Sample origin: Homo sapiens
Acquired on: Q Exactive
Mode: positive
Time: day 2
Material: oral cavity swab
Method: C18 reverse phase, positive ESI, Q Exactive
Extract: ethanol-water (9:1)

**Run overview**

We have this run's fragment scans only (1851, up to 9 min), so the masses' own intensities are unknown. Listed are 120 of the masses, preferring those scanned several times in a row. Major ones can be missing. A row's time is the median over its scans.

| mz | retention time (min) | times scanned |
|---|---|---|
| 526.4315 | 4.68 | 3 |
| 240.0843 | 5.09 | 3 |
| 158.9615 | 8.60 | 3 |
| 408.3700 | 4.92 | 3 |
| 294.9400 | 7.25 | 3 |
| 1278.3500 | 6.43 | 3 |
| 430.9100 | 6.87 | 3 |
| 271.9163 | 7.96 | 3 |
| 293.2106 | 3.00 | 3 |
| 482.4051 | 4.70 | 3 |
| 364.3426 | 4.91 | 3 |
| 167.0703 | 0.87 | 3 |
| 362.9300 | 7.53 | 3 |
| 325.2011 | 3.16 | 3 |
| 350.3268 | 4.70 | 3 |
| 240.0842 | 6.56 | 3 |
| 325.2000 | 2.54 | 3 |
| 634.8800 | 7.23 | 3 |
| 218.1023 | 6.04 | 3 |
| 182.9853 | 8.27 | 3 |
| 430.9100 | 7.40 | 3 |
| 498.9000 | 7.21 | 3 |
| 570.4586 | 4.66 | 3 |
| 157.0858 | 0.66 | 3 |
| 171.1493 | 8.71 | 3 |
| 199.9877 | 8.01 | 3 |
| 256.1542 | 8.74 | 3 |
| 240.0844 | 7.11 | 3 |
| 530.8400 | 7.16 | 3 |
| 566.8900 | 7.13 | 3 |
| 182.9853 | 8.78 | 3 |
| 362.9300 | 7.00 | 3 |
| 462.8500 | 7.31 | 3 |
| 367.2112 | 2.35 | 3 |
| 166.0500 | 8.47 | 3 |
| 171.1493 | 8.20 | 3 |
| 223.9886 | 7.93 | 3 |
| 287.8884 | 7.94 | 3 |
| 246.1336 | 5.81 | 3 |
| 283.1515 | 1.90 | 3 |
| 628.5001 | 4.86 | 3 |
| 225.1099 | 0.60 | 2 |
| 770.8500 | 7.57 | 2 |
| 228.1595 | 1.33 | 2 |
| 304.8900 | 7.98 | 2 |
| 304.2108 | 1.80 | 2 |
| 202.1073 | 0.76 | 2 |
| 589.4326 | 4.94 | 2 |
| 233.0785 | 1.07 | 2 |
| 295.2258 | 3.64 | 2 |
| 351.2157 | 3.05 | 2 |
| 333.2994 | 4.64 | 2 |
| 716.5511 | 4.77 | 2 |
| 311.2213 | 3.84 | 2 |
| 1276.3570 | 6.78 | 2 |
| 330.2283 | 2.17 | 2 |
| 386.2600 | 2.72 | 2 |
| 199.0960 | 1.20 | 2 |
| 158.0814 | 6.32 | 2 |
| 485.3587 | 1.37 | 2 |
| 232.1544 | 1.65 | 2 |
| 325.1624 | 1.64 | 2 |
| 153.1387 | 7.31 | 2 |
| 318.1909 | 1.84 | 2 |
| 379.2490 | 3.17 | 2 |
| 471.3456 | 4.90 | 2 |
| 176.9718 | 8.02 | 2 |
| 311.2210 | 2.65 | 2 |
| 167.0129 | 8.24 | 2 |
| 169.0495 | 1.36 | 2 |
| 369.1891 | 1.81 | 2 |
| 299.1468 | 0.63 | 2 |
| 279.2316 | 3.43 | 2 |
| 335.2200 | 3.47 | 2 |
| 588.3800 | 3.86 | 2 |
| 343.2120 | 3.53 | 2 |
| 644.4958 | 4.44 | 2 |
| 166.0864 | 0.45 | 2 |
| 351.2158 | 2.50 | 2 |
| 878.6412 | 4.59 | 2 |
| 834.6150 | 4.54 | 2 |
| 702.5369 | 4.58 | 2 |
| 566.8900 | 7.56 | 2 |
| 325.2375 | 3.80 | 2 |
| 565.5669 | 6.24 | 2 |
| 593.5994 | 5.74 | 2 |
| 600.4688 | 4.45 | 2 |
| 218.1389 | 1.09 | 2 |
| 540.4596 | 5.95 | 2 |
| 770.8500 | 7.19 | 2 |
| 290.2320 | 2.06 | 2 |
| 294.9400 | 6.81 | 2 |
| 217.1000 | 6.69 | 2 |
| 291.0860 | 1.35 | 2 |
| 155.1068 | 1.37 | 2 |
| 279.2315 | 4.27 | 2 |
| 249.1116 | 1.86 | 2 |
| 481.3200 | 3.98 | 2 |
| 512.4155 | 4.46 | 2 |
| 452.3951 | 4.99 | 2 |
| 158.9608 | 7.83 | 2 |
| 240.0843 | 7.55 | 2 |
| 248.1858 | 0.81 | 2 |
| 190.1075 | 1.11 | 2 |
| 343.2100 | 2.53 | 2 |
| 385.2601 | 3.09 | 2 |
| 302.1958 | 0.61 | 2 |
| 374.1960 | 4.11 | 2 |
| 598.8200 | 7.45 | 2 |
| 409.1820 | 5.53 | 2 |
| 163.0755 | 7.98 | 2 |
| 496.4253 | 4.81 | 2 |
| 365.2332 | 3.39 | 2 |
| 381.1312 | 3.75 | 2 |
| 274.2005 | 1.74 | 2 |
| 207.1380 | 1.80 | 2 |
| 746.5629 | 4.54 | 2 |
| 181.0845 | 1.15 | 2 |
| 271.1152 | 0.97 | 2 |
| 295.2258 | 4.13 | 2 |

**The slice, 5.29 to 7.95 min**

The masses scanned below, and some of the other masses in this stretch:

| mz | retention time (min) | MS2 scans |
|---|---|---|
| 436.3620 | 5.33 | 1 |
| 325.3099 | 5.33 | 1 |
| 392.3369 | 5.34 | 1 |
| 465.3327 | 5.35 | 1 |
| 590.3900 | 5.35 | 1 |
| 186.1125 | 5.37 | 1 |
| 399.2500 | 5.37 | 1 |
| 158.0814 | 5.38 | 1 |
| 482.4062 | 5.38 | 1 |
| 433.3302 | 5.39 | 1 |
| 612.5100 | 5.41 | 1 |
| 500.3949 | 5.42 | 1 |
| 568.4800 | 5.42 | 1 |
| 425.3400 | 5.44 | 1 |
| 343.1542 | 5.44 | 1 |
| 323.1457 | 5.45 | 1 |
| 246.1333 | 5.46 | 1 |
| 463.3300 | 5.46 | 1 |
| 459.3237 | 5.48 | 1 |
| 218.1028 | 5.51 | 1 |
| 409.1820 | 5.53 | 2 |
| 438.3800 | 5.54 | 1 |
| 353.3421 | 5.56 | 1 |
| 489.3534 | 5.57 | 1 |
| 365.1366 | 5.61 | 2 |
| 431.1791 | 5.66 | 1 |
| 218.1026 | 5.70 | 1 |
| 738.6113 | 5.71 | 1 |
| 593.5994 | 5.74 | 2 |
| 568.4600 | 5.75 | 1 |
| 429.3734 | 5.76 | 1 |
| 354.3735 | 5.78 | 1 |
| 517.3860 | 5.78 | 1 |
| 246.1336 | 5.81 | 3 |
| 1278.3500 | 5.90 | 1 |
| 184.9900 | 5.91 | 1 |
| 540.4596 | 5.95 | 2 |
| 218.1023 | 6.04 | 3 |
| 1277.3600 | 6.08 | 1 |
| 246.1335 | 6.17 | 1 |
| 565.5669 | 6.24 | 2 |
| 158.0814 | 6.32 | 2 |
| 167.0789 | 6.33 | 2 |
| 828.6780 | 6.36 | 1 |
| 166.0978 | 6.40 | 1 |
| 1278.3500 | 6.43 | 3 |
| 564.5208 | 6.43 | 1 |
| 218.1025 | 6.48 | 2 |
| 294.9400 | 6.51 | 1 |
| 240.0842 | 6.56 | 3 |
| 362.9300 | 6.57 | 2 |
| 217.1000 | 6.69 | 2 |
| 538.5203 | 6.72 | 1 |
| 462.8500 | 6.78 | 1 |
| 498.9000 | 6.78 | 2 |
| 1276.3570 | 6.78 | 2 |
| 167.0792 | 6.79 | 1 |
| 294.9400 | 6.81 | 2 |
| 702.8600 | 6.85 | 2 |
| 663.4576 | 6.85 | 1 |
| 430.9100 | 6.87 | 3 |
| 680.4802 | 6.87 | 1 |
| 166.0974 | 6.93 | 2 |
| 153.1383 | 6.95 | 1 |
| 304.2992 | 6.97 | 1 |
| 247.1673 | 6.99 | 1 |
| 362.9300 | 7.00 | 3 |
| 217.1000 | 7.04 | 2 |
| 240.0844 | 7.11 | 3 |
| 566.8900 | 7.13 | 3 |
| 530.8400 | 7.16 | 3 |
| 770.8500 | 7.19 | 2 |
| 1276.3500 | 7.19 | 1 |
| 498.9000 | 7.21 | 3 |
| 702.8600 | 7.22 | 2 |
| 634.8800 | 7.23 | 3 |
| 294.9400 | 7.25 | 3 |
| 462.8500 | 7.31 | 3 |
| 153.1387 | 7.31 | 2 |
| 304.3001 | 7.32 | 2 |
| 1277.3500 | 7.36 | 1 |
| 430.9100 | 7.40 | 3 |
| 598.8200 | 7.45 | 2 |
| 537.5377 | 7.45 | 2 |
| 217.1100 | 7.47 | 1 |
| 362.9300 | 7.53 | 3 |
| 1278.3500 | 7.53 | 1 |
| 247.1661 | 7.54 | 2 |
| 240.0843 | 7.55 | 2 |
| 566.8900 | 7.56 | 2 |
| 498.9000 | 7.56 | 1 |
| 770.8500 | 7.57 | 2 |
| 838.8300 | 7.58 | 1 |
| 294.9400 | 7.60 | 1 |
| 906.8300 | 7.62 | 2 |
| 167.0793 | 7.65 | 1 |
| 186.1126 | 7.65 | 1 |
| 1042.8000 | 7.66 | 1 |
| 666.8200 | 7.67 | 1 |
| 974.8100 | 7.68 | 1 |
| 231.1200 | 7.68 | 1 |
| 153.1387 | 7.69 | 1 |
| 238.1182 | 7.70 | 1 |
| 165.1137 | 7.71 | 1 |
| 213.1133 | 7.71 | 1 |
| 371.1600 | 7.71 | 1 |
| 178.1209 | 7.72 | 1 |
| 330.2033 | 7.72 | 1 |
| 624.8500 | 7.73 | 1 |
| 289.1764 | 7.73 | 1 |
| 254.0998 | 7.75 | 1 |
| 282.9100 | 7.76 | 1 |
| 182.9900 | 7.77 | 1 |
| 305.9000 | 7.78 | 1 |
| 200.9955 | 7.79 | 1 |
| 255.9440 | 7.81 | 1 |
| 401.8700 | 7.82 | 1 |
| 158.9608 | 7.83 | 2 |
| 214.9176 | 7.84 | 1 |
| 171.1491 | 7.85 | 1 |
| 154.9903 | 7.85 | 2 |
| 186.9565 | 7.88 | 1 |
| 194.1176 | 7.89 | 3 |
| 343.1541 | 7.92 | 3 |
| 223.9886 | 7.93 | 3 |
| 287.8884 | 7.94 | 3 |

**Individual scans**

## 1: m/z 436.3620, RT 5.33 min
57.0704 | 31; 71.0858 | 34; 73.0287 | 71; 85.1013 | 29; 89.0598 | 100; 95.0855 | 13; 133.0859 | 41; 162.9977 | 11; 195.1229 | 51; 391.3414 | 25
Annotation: C23H50NO6+; most likely C23H46O6 as [M+NH4]+. No structure assigned. Confidence 0.89. Likely class: Carboxylic acids and derivatives.
Annotated peaks:
- m/z 57.0704 C4H9+
- m/z 71.0858 C5H11+
- m/z 73.0287 C3H5O2+
- m/z 85.1013 C6H13+
- m/z 95.0855 C7H11+
- m/z 195.1229 C8H19O5+
- m/z 391.3414 C22H47O5+ (CH3NO lost)
Structure candidates for C23H46O6 [M+NH4]+, most likely first:
- CCCCCCCCCCCCCCOCCOCCOCCOCCOC=O (in silico): 0.21
- none of these: 0.79

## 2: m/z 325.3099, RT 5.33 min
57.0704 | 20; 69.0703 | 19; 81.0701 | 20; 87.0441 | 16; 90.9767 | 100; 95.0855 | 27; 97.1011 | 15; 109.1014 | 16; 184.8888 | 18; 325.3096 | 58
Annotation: Small ions: 109.1014 C8H13+, 97.1011 C7H13+, 95.0855 C7H11+, 87.0441 C4H7O2+, 81.0701 C6H9+, 69.0703 C5H9+, 57.0704 C4H9+. No confident formula. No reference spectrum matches.

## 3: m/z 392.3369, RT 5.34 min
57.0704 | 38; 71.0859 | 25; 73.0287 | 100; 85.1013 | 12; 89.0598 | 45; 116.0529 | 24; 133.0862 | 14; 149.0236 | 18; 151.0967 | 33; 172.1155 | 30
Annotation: C21H46NO5+; most likely C21H42O5 as [M+NH4]+. No structure assigned. Confidence 0.76.
Annotated peaks:
- m/z 57.0704 C4H9+
- m/z 71.0859 C5H11+
- m/z 73.0287 C3H5O2+
- m/z 85.1013 C6H13+
- m/z 151.0967 C6H15O4+
Structure candidates for C21H42O5 [M+NH4]+, most likely first:
- CCCCCCCCCCCCCCOCCOCCOCCOC=O (in silico): 0.17
- none of these: 0.83

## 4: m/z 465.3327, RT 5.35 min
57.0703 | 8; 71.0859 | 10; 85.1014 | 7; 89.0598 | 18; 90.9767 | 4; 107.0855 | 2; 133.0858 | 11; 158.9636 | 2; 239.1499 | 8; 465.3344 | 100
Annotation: C29H46NaO3+; most likely C29H46O3 as [M+Na]+. No structure assigned. This ion alone may not settle the call. Confidence 0.71.
Annotated peaks:
- m/z 57.0703 C4H9+
- m/z 71.0859 C5H11+
- m/z 85.1014 C6H13+
- m/z 107.0855 C8H11+
- m/z 465.3344 C29H46NaO3+ precursor

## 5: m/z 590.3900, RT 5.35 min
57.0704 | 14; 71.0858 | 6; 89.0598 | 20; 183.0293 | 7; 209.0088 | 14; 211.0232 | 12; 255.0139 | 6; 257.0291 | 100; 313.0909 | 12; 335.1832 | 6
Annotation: Small ions: 89.0598 C4H9O2+, 71.0858 C5H11+, 57.0704 C4H9+. Possible markers: 89.0598 (polyethylene glycol unit). No confident formula. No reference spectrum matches.

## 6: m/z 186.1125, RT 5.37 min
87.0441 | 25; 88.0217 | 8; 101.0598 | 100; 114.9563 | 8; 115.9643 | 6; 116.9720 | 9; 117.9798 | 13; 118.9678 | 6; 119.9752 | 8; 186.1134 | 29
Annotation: Tentative composition C9H16NO3+. Confidence 0.63.
Annotated peaks:
- m/z 87.0441 C4H7O2+ (C5H9NO lost)
- m/z 101.0598 C5H9O2+ (C4H7NO lost)
- m/z 186.1134 C9H16NO3+ precursor

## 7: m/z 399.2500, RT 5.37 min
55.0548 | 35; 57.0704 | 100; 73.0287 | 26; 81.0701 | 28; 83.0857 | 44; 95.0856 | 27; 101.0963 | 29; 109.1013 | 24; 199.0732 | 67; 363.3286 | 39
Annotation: Likely Tri(butoxyethyl)phosphate, CCCCOCCOP(=O)(OCCOCCCC)OCCOCCCC (C18H39O7P, [M+H]+). Confidence 0.84.
Annotated peaks:
- m/z 55.0548 C4H7+
- m/z 57.0704 C4H9+
- m/z 73.0287 C3H5O2+
- m/z 81.0701 C6H9+
- m/z 83.0857 C6H11+
- m/z 95.0856 C7H11+
- m/z 101.0963 C6H13O+
- m/z 109.1013 C8H13+
- m/z 199.0732 C6H16O5P+
Structure candidates for C18H39O7P [M+H]+, most likely first:
- Tri(butoxyethyl)phosphate, CCCCOCCOP(=O)(OCCOCCCC)OCCOCCCC: 0.84
- none of these: 0.16

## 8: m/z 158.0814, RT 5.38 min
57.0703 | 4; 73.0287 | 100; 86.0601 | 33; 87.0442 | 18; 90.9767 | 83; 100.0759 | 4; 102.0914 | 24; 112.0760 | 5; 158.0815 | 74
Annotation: Tentative composition C7H12NO3+. Confidence 0.81.
Annotated peaks:
- m/z 57.0703 C4H9+
- m/z 73.0287 C3H5O2+ (C4H7NO lost)
- m/z 86.0601 C4H8NO+ (C3H4O2 lost)
- m/z 87.0442 C4H7O2+ (C3H5NO lost)
- m/z 100.0759 C5H10NO+ (C2H2O2 lost)
- m/z 102.0914 C5H12NO+ (C2O2 lost)
- m/z 112.0760 C6H10NO+ (CH2O2 lost)
- m/z 158.0815 C7H12NO3+ precursor

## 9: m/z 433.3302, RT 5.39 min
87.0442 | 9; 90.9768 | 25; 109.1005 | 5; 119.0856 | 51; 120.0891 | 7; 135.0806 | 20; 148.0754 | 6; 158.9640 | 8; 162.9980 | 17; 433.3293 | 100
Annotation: Tentative composition C27H45O4+. This scan alone may not settle the call. Confidence 0.83.
Annotated peaks:
- m/z 87.0442 C4H7O2+
- m/z 109.1005 C8H13+
- m/z 119.0856 C9H11+
- m/z 135.0806 C9H11O+
- m/z 433.3293 C27H45O4+ precursor

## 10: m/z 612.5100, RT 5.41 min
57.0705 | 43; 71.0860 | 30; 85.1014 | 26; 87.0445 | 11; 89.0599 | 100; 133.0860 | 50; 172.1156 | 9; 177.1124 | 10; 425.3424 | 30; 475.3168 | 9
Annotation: C32H70NO9+; most likely C32H66O9 as [M+NH4]+. No structure assigned. Confidence 0.82.
Annotated peaks:
- m/z 57.0705 C4H9+
- m/z 71.0860 C5H11+
- m/z 85.1014 C6H13+
- m/z 87.0445 C4H7O2+
Structure candidates for C32H66O9 [M+NH4]+, most likely first:
- CCCCCCCCCCCCCCCCOCCOCCOCCOCCOCCOCCOCCOCCO: 0.47
- none of these: 0.53

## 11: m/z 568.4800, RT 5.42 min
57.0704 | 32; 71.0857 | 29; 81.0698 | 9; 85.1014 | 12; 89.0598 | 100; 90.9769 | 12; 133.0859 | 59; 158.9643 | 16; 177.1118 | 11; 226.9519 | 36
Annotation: [M+NH4]+ of C30H62O8; a weak lead is CCCCCCCCCCCCCCCCOCCOCCOCCOCCOCCOCCOCCO or something close to it. Confidence 0.55.
Annotated peaks:
- m/z 57.0704 C4H9+
- m/z 71.0857 C5H11+
- m/z 81.0698 C6H9+
- m/z 85.1014 C6H13+

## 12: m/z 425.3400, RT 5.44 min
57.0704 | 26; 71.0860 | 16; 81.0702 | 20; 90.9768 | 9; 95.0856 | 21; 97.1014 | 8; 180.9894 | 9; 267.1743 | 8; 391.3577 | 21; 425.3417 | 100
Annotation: The ion is C29H45O2+. Confidence 0.94. Likely class: Steroids and steroid derivatives. This scan alone may not settle the call.
Annotated peaks:
- m/z 57.0704 C4H9+
- m/z 71.0860 C5H11+
- m/z 81.0702 C6H9+
- m/z 95.0856 C7H11+
- m/z 97.1014 C7H13+
- m/z 267.1743 C19H23O+
- m/z 425.3417 C29H45O2+ precursor

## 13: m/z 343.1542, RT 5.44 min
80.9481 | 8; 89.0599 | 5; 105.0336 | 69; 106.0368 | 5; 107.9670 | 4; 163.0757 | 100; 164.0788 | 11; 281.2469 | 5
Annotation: [M+H]+ of C20H22O5; best candidate, uncertain: Di(propylene glycol) dibenzoate, CC(COCC(C)OC(=O)c1ccccc1)OC(=O)c1ccccc1. Confidence 0.60. Likely class: Benzene and substituted derivatives.
Annotated peaks:
- m/z 105.0336 C7H5O+
- m/z 163.0757 C10H11O2+
Structure candidates for C20H22O5 [M+H]+, most likely first:
- Di(propylene glycol) dibenzoate, CC(COCC(C)OC(=O)c1ccccc1)OC(=O)c1ccccc1: 0.60
- 2-(2-benzoyloxypropoxy)propyl benzoate, CC(COC(=O)c1ccccc1)OCC(C)OC(=O)c1ccccc1: 0.11
- 3-(3-benzoyloxypropoxy)propyl benzoate, O=C(OCCCOCCCOC(=O)c1ccccc1)c1ccccc1: 0.10
- 2-(1-benzoyloxypropan-2-yloxy)propyl benzoate, CC(COC(=O)c1ccccc1)OC(C)COC(=O)c1ccccc1: 0.09
- none of these: 0.10

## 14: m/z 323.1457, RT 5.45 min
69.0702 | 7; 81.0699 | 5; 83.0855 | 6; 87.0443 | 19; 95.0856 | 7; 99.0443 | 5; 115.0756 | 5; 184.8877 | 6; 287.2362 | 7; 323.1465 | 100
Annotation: Tentative composition C15H24NaO6+. This scan alone may not settle the call. Confidence 0.76.
Annotated peaks:
- m/z 69.0702 C5H9+
- m/z 81.0699 C6H9+
- m/z 83.0855 C6H11+
- m/z 87.0443 C4H7O2+
- m/z 95.0856 C7H11+
- m/z 99.0443 C5H7O2+
- m/z 115.0756 C6H11O2+
- m/z 323.1465 C15H24NaO6+ precursor

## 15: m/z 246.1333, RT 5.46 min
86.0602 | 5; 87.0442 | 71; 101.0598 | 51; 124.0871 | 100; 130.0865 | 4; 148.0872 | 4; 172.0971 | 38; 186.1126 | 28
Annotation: C11H20NO5+; most likely C11H19NO5 as [M+H]+. No structure assigned. Confidence 0.92. Likely class: Carboxylic acids and derivatives.
Annotated peaks:
- m/z 86.0602 C4H8NO+
- m/z 87.0442 C4H7O2+
- m/z 101.0598 C5H9O2+
- m/z 130.0865 C6H12NO2+
- m/z 172.0971 C8H14NO3+ (C3H6O2 lost)
- m/z 186.1126 C9H16NO3+ (C2H4O2 lost)
Structure candidates for C11H19NO5 [M+H]+, most likely first:
- CCC(=O)OCCN(CCOC(C)=O)C(C)=O (in silico): 0.14
- CCC(=O)N(CCOC(C)=O)CCOC(C)=O (in silico): 0.05
- none of these: 0.81

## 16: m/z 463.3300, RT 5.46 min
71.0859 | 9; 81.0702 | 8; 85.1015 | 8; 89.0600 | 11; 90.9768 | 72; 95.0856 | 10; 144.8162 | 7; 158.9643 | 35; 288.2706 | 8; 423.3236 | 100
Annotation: Small ions: 95.0856 C7H11+, 89.0600 C4H9O2+, 85.1015 C6H13+, 81.0702 C6H9+, 71.0859 C5H11+. No confident formula. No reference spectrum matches.

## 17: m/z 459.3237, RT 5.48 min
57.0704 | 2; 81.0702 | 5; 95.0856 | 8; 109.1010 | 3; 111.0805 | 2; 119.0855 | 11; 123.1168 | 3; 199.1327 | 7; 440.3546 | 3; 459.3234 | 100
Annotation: Small ions: 123.1168 C9H15+, 119.0855 C9H11+, 109.1010 C8H13+, 95.0856 C7H11+, 81.0702 C6H9+, 57.0704 C4H9+. Candidate ion formulas, none certain: C25H48O5P+ 0.28. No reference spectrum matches.

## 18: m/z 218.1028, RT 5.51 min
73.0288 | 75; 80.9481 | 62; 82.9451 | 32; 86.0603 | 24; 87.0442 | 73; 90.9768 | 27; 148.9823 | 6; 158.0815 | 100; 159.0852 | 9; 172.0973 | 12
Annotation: C9H16NO5+; most likely C9H15NO5 as [M+H]+. No structure assigned. Confidence 0.82.
Annotated peaks:
- m/z 73.0288 C3H5O2+
- m/z 86.0603 C4H8NO+
- m/z 87.0442 C4H7O2+
- m/z 158.0815 C7H12NO3+ (C2H4O2 lost)
- m/z 172.0973 C8H14NO3+ (CH2O2 lost)
Structure candidates for C9H15NO5 [M+H]+, most likely first:
- 2-[2-acetyloxyethyl(formyl)amino]ethyl acetate, CC(=O)OCCN(C=O)CCOC(C)=O: 0.11
- none of these: 0.89

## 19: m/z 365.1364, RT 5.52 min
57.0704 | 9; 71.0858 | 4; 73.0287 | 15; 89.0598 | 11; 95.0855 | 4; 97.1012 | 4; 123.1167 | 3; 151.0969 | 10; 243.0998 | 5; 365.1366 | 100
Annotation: [M+Na]+ of C20H22O5; best candidate, uncertain: Di(propylene glycol) dibenzoate, CC(COCC(C)OC(=O)c1ccccc1)OC(=O)c1ccccc1. Confidence 0.54. Likely class: Benzene and substituted derivatives. This ion alone may not settle the call.
Annotated peaks:
- m/z 57.0704 C4H9+
- m/z 71.0858 C5H11+
- m/z 73.0287 C3H5O2+
- m/z 95.0855 C7H11+
- m/z 97.1012 C7H13+
- m/z 123.1167 C9H15+
- m/z 151.0969 C6H15O4+
- m/z 243.0998 C13H16NaO3+
- m/z 365.1366 C20H22NaO5+ precursor

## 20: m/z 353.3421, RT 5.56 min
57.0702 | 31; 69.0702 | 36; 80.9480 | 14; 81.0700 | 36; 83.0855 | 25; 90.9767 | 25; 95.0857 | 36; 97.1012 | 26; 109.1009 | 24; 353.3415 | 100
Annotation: C23H45O2+; most likely C23H44O2 as [M+H]+. No structure assigned. Confidence 0.86.
Annotated peaks:
- m/z 57.0702 C4H9+
- m/z 69.0702 C5H9+
- m/z 81.0700 C6H9+
- m/z 83.0855 C6H11+
- m/z 95.0857 C7H11+
- m/z 97.1012 C7H13+
- m/z 109.1009 C8H13+
- m/z 353.3415 C23H45O2+ precursor

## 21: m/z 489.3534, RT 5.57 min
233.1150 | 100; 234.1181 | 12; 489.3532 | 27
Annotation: C28H50NaO5+; most likely C28H50O5 as [M+Na]+. No structure assigned. Confidence 0.87.
Annotated peaks:
- m/z 233.1150 C12H18NaO3+
- m/z 489.3532 C28H50NaO5+ precursor

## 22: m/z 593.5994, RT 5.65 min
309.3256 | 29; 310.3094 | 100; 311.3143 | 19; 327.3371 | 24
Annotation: [M+H]+ of C38H76N2O2; probably CCCCCCCCCCCCCCCCCC(=O)NCCNC(=O)CCCCCCCCCCCCCCCCC or a near isomer. Confidence 0.75. Likely class: Fatty Acyls.
Annotated peaks:
- m/z 309.3256 C20H41N2+
- m/z 310.3094 C20H40NO+
- m/z 327.3371 C20H43N2O+

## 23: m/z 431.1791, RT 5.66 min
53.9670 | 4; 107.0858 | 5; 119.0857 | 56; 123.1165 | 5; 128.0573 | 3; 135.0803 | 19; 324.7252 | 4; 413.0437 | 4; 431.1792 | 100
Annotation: Small ions: 123.1165 C9H15+, 119.0857 C9H11+, 107.0858 C8H11+. Candidate ion formulas, none certain: C26H27N2O2S+ 0.37; C20H28N2NaO7+ 0.10. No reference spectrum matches.

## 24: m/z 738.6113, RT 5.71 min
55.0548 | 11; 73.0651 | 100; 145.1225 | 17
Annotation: Small ions: 73.0651 C4H9O+, 55.0548 C4H7+. No confident formula. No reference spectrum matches.

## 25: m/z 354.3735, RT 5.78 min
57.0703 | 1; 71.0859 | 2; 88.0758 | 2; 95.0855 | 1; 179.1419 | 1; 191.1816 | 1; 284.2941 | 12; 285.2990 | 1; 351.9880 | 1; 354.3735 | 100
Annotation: C23H48NO+; most likely C23H47NO as [M+H]+. No structure assigned. Confidence 0.94. Likely class: Fatty Acyls.
Annotated peaks:
- m/z 57.0703 C4H9+
- m/z 71.0859 C5H11+
- m/z 88.0758 C4H10NO+
- m/z 95.0855 C7H11+
- m/z 284.2941 C18H38NO+ (C5H10 lost)
- m/z 354.3735 C23H48NO+ precursor

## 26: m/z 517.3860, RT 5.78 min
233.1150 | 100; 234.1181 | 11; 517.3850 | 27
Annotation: C30H54NaO5+; most likely C30H54O5 as [M+Na]+. No structure assigned. Confidence 0.87.
Annotated peaks:
- m/z 233.1150 C12H18NaO3+
- m/z 517.3850 C30H54NaO5+ precursor

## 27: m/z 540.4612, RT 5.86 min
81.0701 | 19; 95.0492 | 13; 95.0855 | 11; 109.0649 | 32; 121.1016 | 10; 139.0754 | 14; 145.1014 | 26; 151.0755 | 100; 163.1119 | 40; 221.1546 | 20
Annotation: Tentative composition C32H62NO5+. This ion alone may not settle the call. Confidence 0.69.
Annotated peaks:
- m/z 81.0701 C6H9+
- m/z 95.0492 C6H7O+
- m/z 95.0855 C7H11+
- m/z 109.0649 C7H9O+
- m/z 121.1016 C9H13+
- m/z 139.0754 C8H11O2+
- m/z 145.1014 C11H13+
- m/z 151.0755 C9H11O2+
- m/z 163.1119 C11H15O+
- m/z 221.1546 C14H21O2+

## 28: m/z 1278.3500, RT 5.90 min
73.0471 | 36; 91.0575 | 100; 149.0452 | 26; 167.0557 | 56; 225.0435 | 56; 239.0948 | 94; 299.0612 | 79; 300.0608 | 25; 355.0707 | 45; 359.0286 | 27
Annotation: Likely siloxane background ion. Confidence 0.95.

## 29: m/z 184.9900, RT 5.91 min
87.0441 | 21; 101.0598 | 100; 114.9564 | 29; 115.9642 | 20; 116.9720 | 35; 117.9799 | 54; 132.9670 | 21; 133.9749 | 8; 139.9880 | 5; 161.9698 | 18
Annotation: Likely inorganic or metal-containing ion. Confidence 0.80.

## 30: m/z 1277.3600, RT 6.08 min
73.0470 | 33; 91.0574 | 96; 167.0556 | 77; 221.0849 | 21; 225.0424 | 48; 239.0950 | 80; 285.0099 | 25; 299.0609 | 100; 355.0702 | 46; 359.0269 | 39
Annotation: Likely siloxane background ion. Confidence 0.95.

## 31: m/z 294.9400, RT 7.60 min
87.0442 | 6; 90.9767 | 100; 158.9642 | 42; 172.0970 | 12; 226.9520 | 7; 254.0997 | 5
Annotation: Likely salt cluster ion. Confidence 0.80.

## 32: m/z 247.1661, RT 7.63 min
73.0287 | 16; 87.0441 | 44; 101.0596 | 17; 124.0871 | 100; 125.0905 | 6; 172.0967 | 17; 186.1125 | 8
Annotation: Tentative composition C12H19N6+. This ion alone may not settle the call. Confidence 0.60.
Annotated peaks:
- m/z 124.0871 C6H10N3+

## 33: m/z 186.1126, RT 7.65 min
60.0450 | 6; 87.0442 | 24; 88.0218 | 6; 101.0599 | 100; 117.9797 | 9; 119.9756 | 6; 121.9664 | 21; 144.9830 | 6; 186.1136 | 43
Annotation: Tentative composition C9H16NO3+. Confidence 0.63.
Annotated peaks:
- m/z 60.0450 C2H6NO+
- m/z 87.0442 C4H7O2+ (C5H9NO lost)
- m/z 101.0599 C5H9O2+ (C4H7NO lost)
- m/z 186.1136 C9H16NO3+ precursor

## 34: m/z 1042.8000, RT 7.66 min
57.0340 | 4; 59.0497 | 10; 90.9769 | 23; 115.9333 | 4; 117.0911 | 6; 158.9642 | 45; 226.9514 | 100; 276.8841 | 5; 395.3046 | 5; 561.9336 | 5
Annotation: Likely salt cluster ion. This scan alone may not settle the call. Confidence 0.89.

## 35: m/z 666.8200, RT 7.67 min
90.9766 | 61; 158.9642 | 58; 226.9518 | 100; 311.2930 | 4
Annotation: Likely inorganic or metal-containing ion. Confidence 0.80.

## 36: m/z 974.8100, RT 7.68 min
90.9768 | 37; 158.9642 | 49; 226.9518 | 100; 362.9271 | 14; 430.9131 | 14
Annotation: Likely salt cluster ion. Confidence 0.88.

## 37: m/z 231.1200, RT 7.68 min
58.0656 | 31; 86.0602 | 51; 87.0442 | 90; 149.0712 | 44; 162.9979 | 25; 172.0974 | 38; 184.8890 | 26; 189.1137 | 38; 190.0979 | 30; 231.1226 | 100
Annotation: Small ions: 172.0974 C8H14NO3+, 86.0602 C4H8NO+. No confident formula. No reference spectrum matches.

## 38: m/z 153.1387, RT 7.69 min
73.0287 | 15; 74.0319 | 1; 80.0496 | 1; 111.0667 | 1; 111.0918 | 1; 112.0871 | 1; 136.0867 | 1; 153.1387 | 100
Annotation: Tentative composition C9H17N2+.

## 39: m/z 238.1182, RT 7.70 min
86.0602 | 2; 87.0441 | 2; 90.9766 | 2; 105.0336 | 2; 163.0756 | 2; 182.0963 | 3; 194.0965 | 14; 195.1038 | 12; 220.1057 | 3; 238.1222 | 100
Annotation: Small ions: 87.0441 C4H7O2+, 86.0602 C4H8NO+. No confident formula. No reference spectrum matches.

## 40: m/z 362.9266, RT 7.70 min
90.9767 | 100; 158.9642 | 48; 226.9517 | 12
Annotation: Likely salt cluster ion. Confidence 0.94.

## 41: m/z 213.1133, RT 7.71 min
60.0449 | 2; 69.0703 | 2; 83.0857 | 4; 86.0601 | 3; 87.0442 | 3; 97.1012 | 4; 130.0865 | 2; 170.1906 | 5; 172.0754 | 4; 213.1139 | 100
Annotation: Tentative composition C12H13N4+. This ion alone may not settle the call.

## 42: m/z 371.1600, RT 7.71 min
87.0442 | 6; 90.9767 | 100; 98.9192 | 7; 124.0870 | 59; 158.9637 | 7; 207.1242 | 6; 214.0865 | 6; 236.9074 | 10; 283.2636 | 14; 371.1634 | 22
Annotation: Small ions: 87.0442 C4H7O2+. No confident formula. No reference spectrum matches.

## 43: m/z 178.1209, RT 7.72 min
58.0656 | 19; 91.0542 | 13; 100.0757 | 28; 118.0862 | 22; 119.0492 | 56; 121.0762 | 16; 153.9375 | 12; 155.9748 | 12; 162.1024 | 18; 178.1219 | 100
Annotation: Small ions: 162.1024 C9H12N3+, 121.0762 C7H9N2+, 91.0542 C7H7+, 58.0656 C3H8N+. Possible markers: 91.0542 (benzyl or tropylium). No confident formula. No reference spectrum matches.

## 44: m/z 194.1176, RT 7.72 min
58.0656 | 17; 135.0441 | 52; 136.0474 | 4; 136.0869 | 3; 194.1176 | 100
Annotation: [M]+ of C11H16NO2; a weak lead is (4-carboxyphenyl)methyl-trimethylazanium, C[N+](C)(C)Cc1ccc(C(=O)O)cc1 or something close to it. Confidence 0.52.
Annotated peaks:
- m/z 58.0656 C3H8N+
- m/z 135.0441 C8H7O2+ (C3H9N lost)
- m/z 194.1176 C11H16NO2+ precursor
Structure candidates for C11H16NO2 [M]+, most likely first:
- (4-carboxyphenyl)methyl-trimethylazanium, C[N+](C)(C)Cc1ccc(C(=O)O)cc1: 0.34
- (3-carboxyphenyl)methyl-trimethylazanium, C[N+](C)(C)Cc1cccc(C(=O)O)c1: 0.06
- none of these: 0.60

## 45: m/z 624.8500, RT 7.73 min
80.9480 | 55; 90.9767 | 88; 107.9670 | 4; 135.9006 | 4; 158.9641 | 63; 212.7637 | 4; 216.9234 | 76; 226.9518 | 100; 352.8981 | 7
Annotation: Likely inorganic or metal-containing ion. Confidence 0.80.

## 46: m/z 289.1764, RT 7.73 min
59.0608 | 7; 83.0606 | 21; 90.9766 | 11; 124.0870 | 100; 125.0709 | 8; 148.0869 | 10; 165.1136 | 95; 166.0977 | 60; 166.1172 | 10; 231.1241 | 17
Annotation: Small ions: 83.0606 C4H7N2+, 59.0608 C2H7N2+. Candidate ion formulas, none certain: C14H21N6O+ 0.18. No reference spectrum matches.

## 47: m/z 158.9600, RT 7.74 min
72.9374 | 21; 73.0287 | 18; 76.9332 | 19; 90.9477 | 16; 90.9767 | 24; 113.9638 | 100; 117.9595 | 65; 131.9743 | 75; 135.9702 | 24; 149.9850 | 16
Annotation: Likely inorganic or metal-containing ion. Confidence 0.80.

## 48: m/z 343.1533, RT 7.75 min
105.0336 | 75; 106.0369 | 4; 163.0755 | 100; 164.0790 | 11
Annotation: [M+H]+ of C20H22O5; best candidate, uncertain: Di(propylene glycol) dibenzoate, CC(COCC(C)OC(=O)c1ccccc1)OC(=O)c1ccccc1. Confidence 0.61. Likely class: Benzene and substituted derivatives.
Annotated peaks:
- m/z 105.0336 C7H5O+
- m/z 163.0755 C10H11O2+
Structure candidates for C20H22O5 [M+H]+, most likely first:
- Di(propylene glycol) dibenzoate, CC(COCC(C)OC(=O)c1ccccc1)OC(=O)c1ccccc1: 0.61
- 2-(2-benzoyloxypropoxy)propyl benzoate, CC(COC(=O)c1ccccc1)OCC(C)OC(=O)c1ccccc1: 0.11
- 3-(3-benzoyloxypropoxy)propyl benzoate, O=C(OCCCOCCCOC(=O)c1ccccc1)c1ccccc1: 0.10
- 2-(1-benzoyloxypropan-2-yloxy)propyl benzoate, CC(COC(=O)c1ccccc1)OC(C)COC(=O)c1ccccc1: 0.09
- none of these: 0.09

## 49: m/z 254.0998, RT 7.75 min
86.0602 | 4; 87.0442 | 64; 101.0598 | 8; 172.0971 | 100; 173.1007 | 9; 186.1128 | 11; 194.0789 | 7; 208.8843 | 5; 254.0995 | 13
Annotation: [M+Na]+ of C10H17NO5; best candidate, uncertain: 2-[acetyl(2-acetyloxyethyl)amino]ethyl acetate, CC(=O)OCCN(CCOC(C)=O)C(C)=O. Confidence 0.65. Likely class: Carboxylic acids and derivatives.
Annotated peaks:
- m/z 86.0602 C4H8NO+
- m/z 87.0442 C4H7O2+
- m/z 101.0598 C5H9O2+
- m/z 172.0971 C8H14NO3+ (C2H3NaO2 lost)
- m/z 186.1128 C9H16NO3+ (CHNaO2 lost)
- m/z 194.0789 C8H13NNaO3+ (C2H4O2 lost)
- m/z 254.0995 C10H17NNaO5+ precursor
Structure candidates for C10H17NO5 [M+Na]+, most likely first:
- 2-[acetyl(2-acetyloxyethyl)amino]ethyl acetate, CC(=O)OCCN(CCOC(C)=O)C(C)=O: 0.65
- none of these: 0.35

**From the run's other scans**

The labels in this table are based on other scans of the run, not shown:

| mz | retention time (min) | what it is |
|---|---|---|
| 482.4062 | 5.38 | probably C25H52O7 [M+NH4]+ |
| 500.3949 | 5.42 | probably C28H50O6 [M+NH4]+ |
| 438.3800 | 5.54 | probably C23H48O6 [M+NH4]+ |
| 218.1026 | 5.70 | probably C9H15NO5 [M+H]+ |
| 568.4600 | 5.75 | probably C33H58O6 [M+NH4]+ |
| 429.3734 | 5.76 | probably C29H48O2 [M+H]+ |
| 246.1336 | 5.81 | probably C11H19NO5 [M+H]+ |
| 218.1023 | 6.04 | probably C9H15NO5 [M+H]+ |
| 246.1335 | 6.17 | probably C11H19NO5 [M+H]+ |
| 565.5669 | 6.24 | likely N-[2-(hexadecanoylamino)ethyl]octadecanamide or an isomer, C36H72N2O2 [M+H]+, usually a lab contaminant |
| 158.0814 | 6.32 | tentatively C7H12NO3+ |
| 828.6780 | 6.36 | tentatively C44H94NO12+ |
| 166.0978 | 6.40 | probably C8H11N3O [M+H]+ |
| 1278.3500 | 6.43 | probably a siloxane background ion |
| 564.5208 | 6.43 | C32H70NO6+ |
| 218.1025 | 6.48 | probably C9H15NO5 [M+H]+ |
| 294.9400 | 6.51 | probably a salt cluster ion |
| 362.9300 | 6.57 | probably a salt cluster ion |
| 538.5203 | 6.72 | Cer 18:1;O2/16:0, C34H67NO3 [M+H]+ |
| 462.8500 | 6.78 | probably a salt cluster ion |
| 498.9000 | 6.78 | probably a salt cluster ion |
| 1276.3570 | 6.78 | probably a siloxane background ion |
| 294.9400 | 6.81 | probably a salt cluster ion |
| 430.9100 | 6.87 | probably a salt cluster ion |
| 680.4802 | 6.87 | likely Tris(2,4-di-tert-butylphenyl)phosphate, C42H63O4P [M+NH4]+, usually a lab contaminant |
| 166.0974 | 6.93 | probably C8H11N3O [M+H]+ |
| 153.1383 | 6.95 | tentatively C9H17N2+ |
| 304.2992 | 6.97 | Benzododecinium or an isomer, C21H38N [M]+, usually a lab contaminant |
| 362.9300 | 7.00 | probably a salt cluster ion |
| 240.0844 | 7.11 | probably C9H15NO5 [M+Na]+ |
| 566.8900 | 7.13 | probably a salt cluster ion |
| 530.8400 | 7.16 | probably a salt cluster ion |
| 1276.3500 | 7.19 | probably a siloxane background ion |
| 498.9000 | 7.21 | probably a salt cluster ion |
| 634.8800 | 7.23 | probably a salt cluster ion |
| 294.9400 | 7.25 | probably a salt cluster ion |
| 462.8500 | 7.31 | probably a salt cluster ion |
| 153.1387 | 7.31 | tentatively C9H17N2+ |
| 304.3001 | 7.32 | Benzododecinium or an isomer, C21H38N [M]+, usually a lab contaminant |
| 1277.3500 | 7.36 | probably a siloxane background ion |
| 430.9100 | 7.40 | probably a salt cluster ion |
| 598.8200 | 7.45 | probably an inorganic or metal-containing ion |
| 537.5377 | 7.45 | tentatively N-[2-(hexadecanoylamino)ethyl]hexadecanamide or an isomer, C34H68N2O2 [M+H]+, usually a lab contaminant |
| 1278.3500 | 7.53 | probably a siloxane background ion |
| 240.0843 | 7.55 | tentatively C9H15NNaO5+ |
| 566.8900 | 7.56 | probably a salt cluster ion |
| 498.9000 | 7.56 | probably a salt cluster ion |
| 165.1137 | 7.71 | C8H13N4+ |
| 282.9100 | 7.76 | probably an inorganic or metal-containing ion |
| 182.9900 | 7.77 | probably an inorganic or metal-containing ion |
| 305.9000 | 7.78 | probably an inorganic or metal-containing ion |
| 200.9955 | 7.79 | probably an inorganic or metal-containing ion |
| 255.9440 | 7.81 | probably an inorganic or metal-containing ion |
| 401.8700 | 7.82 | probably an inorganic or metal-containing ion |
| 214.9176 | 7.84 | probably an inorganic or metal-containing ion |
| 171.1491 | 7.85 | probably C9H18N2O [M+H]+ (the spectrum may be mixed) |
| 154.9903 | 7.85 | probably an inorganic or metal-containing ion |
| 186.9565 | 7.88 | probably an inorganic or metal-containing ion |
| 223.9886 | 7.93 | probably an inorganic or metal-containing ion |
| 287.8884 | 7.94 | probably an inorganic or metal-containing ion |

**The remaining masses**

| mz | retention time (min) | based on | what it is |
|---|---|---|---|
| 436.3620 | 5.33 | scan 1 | probably C23H46O6 [M+NH4]+ |
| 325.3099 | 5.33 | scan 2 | unassigned |
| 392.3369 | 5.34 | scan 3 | probably C21H42O5 [M+NH4]+ |
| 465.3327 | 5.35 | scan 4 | probably C29H46O3 [M+Na]+ |
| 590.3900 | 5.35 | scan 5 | unassigned |
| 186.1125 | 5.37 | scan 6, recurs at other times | tentatively C9H16NO3+ (perhaps background, or a peak's tail) |
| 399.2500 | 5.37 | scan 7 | likely Tri(butoxyethyl)phosphate, C18H39O7P [M+H]+, usually a lab contaminant |
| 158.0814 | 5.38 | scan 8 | tentatively C7H12NO3+ |
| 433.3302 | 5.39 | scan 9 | tentatively C27H45O4+ |
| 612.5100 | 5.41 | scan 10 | probably C32H66O9 [M+NH4]+ |
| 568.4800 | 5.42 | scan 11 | tentatively CCCCCCCCCCCCCCCCOCCOCCOCCOCCOCCOCCOCCO or an isomer, C30H62O8 [M+NH4]+, usually a lab contaminant |
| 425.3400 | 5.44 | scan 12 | probably C29H45O2+ |
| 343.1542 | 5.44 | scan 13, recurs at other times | tentatively Di(propylene glycol) dibenzoate, C20H22O5 [M+H]+, usually a lab contaminant (perhaps background, or a peak's tail) |
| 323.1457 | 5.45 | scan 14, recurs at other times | tentatively C15H24NaO6+ (perhaps background, or a peak's tail) |
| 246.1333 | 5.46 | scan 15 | probably C11H19NO5 [M+H]+ |
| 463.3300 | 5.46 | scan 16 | unassigned |
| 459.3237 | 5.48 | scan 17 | unassigned |
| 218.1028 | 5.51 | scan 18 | probably C9H15NO5 [M+H]+ |
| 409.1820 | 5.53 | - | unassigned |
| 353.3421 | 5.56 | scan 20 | probably C23H44O2 [M+H]+ |
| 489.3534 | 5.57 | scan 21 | probably C28H50O5 [M+Na]+ |
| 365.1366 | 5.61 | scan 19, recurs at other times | tentatively Di(propylene glycol) dibenzoate, C20H22O5 [M+Na]+, usually a lab contaminant (perhaps background, or a peak's tail) |
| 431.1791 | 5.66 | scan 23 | unassigned |
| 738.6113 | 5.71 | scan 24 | unassigned |
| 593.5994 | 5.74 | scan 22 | likely CCCCCCCCCCCCCCCCCC(=O)NCCNC(=O)CCCCCCCCCCCCCCCCC or an isomer, C38H76N2O2 [M+H]+, usually a lab contaminant |
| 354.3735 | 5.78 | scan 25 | probably C23H47NO [M+H]+ |
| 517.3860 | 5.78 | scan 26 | probably C30H54O5 [M+Na]+ |
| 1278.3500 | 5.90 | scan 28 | probably a siloxane background ion |
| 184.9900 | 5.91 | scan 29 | probably an inorganic or metal-containing ion |
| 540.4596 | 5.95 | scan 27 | tentatively C32H62NO5+ |
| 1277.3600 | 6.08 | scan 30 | probably a siloxane background ion |
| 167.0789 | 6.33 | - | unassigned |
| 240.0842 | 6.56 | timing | probably [M+Na]+ of the molecule that gives 218.1025 (C9H15NO5) |
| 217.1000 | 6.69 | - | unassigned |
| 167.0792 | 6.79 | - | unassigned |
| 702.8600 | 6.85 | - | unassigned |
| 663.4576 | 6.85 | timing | probably [M+H]+ of the molecule that gives 680.4802 (likely Tris(2,4-di-tert-butylphenyl)phosphate), usually a lab contaminant |
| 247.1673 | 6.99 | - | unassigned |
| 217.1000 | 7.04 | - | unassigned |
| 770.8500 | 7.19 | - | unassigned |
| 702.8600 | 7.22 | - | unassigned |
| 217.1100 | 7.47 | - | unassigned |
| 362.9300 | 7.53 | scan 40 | probably a salt cluster ion |
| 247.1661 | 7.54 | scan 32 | tentatively C12H19N6+ |
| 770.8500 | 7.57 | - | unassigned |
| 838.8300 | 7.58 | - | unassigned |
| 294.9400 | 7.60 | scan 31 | probably a salt cluster ion |
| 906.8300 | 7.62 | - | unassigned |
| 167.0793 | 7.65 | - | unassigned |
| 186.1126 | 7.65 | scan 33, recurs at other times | tentatively C9H16NO3+ (perhaps background, or a peak's tail) |
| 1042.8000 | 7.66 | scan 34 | probably a salt cluster ion |
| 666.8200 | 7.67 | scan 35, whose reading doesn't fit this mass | unassigned |
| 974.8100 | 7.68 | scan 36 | probably a salt cluster ion |
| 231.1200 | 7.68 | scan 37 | unassigned |
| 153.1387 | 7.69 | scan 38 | tentatively C9H17N2+ |
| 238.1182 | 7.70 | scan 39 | unassigned |
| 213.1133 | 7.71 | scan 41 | tentatively C12H13N4+ |
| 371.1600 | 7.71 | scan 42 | unassigned |
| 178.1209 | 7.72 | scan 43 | unassigned |
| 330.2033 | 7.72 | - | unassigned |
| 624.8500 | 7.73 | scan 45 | probably an inorganic or metal-containing ion |
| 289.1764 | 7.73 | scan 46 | unassigned |
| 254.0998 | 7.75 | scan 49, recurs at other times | tentatively 2-[acetyl(2-acetyloxyethyl)amino]ethyl acetate, C10H17NO5 [M+Na]+, usually a lab contaminant (perhaps background, or a peak's tail) |
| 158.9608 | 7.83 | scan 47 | probably an inorganic or metal-containing ion |
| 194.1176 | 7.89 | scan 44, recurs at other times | tentatively (4-carboxyphenyl)methyl-trimethylazanium or an isomer, C11H16NO2 [M]+, usually a lab contaminant (perhaps background, or a peak's tail) |
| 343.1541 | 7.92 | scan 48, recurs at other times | tentatively Di(propylene glycol) dibenzoate, C20H22O5 [M+H]+, usually a lab contaminant (perhaps background, or a peak's tail) |

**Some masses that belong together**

- At 6.48 min, 2 masses probably come from one molecule, C9H15NO5: 218.1025 [M+H]+ and 240.0842 [M+Na]+.
- At 6.87 min, 2 masses probably come from one molecule, likely Tris(2,4-di-tert-butylphenyl)phosphate (C42H63O4P), usually a lab contaminant: 680.4802 [M+NH4]+ and 663.4576 [M+H]+.